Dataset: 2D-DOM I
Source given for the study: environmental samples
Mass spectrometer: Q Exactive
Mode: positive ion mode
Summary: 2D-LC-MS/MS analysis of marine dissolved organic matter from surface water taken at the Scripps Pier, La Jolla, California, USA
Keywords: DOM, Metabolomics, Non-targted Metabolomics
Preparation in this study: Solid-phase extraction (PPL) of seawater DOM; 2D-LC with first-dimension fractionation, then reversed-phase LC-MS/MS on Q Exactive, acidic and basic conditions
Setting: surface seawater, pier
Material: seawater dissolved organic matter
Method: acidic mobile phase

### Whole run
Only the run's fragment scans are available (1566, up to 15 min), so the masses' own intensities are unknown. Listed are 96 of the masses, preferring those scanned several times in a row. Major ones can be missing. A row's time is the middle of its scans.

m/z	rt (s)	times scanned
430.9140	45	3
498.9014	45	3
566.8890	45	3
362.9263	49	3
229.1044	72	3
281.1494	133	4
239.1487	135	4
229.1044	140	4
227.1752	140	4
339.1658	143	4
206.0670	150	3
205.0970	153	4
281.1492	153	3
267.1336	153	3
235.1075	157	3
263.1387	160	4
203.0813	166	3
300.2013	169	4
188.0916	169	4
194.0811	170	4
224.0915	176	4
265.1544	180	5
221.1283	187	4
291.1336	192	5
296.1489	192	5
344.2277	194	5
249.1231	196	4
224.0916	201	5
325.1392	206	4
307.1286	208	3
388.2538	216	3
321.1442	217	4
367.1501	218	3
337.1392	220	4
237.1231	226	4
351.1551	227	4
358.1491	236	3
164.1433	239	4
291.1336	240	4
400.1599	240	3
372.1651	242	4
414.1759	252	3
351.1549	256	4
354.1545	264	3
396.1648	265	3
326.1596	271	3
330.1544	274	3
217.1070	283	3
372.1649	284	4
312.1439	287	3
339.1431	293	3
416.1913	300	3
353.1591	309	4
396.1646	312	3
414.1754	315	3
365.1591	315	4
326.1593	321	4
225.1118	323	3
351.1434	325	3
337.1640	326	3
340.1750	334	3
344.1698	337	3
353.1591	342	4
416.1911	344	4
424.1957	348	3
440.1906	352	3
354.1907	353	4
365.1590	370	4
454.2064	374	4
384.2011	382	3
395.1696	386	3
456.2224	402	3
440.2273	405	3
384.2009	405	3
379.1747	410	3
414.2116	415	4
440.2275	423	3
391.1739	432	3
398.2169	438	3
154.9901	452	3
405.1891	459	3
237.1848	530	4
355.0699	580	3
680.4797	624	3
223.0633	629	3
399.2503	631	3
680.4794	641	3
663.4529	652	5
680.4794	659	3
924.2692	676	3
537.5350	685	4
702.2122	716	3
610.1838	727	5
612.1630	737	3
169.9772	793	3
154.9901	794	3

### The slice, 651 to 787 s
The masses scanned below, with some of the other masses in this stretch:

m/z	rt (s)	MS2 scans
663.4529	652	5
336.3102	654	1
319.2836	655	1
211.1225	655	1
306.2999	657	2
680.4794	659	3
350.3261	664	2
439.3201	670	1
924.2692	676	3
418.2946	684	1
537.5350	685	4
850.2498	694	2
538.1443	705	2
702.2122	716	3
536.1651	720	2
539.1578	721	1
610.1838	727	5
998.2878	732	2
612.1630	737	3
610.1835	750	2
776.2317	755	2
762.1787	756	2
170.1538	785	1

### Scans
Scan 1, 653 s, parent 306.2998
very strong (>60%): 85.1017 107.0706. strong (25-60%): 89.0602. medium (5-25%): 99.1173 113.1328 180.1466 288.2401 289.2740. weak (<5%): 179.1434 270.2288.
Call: C17H40NO3+; most likely C17H36O3 as [M+NH4]+. No structure assigned. Estimated probability 0.93. Likely class: Organooxygen compounds.
Ranked candidates for C17H36O3 [M+NH4]+: 2-(2-tridecoxyethoxy)ethanol, CCCCCCCCCCCCCOCCOCCO (16%); 2-[2-(11-methyldodecoxy)ethoxy]ethanol, CC(C)CCCCCCCCCCOCCOCCO (8%); CCC(C)CCCCCCCCCOCCOCCO (in silico) (3%); not listed (73%)
Assigned peaks: 289.2740 C17H37O3+ loss of NH3; 113.1328 C8H17+; 107.0706 C4H11O3+; 99.1173 C7H15+; 85.1017 C6H13+

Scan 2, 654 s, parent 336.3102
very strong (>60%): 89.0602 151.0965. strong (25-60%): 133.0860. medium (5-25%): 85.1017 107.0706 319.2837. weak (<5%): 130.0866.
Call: Likely Triethylene Glycol Monododecyl Ether, CCCCCCCCCCCCOCCOCCOCCO or a close isomer (C18H38O4, [M+NH4]+). Estimated probability 0.72.
Assigned peaks: 319.2837 C18H39O4+ loss of NH3; 151.0965 C6H15O4+; 107.0706 C4H11O3+; 85.1017 C6H13+

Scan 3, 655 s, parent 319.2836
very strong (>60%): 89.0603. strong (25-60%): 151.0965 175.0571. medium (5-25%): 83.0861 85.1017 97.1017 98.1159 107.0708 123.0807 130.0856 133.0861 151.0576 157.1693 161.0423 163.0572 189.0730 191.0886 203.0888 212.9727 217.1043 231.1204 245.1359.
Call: Elutes with scan 2, and together they fit one molecule, C18H38O4, as [M+NH4]+ there and [M+H]+ here. So this ion is probably C18H39O4+.
Ranked candidates for C18H38O4 [M+H]+: Triethylene Glycol Monododecyl Ether, CCCCCCCCCCCCOCCOCCOCCO (25%); not listed (75%)
Assigned peaks: 151.0965 C6H15O4+; 123.0807 C8H11O+; 107.0708 C4H11O3+; 97.1017 C7H13+; 85.1017 C6H13+; 83.0861 C6H11+

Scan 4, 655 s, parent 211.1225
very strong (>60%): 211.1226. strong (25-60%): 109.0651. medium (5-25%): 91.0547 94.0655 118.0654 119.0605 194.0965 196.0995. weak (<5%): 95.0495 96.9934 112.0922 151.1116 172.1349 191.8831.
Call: C14H15N2+; most likely C14H14N2 as [M+H]+. No structure assigned. Estimated probability 0.90.
Assigned peaks: 211.1226 precursor; 196.0995 C13H12N2+•; 194.0965 C14H12N+ loss of NH3; 119.0605 C7H7N2+ loss of C7H8; 118.0654 C8H8N+ loss of C6H7N; 94.0655 C6H8N+; 91.0547 C7H7+

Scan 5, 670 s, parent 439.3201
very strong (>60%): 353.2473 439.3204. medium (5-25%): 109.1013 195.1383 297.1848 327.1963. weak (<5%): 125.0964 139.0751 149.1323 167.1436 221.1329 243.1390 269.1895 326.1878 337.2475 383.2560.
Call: The ion is C29H43O3+. Estimated probability 0.97.
Assigned peaks: 439.3204 precursor; 353.2473 C24H33O2+ loss of C5H10O; 327.1963 C21H27O3+; 297.1848 C20H25O2+; 243.1390 C16H19O2+; 221.1329 C17H17+; 195.1383 C12H19O2+; 109.1013 C8H13+

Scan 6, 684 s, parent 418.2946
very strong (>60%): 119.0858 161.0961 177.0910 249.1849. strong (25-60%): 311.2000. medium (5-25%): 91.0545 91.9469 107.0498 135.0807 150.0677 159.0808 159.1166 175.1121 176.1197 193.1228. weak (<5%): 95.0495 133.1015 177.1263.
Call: C25H40NO4+; most likely C25H36O4 as [M+NH4]+. No structure assigned. Estimated probability 0.93. Likely class: Benzene and substituted derivatives.
Assigned peaks: 249.1849 C16H25O2+; 193.1228 C12H17O2+; 177.0910 C11H13O2+; 176.1197 C12H16O+•; 175.1121 C12H15O+; 161.0961 C11H13O+; 159.1166 C12H15+; 159.0808 C11H11O+; 135.0807 C9H11O+; 119.0858 C9H11+; 107.0498 C7H7O+; 95.0495 C6H7O+; 91.0545 C7H7+

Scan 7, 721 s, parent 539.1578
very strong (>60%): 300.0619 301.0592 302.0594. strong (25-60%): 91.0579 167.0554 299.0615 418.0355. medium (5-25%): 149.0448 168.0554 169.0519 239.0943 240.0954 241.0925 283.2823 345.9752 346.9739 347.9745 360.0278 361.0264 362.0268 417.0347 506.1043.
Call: Fragments with one fitting formula: 168.0554 C10H6N3+, 149.0448 C5H9O5+. No confident formula. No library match.

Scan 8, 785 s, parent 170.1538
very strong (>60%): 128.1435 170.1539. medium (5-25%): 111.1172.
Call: C10H20NO+; most likely C10H19NO as [M+H]+. No structure assigned. Estimated probability 0.92.
Assigned peaks: 170.1539 precursor; 128.1435 C8H18N+ loss of C2H2O; 111.1172 C8H15+ loss of C2H5NO

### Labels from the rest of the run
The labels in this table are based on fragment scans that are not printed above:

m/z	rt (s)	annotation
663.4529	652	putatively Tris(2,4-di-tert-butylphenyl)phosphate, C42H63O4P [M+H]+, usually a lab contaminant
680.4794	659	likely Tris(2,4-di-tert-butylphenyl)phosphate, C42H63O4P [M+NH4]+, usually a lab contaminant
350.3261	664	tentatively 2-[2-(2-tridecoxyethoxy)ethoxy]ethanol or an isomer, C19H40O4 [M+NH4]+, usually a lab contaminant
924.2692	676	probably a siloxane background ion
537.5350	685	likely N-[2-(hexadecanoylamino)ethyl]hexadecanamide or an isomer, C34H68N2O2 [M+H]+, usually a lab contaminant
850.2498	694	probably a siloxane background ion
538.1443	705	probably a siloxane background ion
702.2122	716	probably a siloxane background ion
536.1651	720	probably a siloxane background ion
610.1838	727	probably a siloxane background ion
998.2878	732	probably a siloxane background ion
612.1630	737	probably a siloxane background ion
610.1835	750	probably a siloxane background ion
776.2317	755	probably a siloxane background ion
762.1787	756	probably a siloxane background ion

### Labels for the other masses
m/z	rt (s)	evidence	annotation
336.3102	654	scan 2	likely Triethylene Glycol Monododecyl Ether or an isomer, C18H38O4 [M+NH4]+, usually a lab contaminant
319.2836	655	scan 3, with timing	probably [M+H]+ of the molecule that gives 336.3102 (likely Triethylene Glycol Monododecyl Ether or an isomer), usually a lab contaminant
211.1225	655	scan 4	probably C14H14N2 [M+H]+
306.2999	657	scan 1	probably C17H36O3 [M+NH4]+
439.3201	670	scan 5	C29H43O3+
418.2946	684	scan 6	probably C25H36O4 [M+NH4]+
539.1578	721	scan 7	unlabelled
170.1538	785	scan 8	probably C10H19NO [M+H]+

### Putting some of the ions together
- At 654 s, 2 masses probably come from one molecule, likely Triethylene Glycol Monododecyl Ether or an isomer (C18H38O4), usually a lab contaminant: 336.3102 [M+NH4]+ and 319.2836 [M+H]+.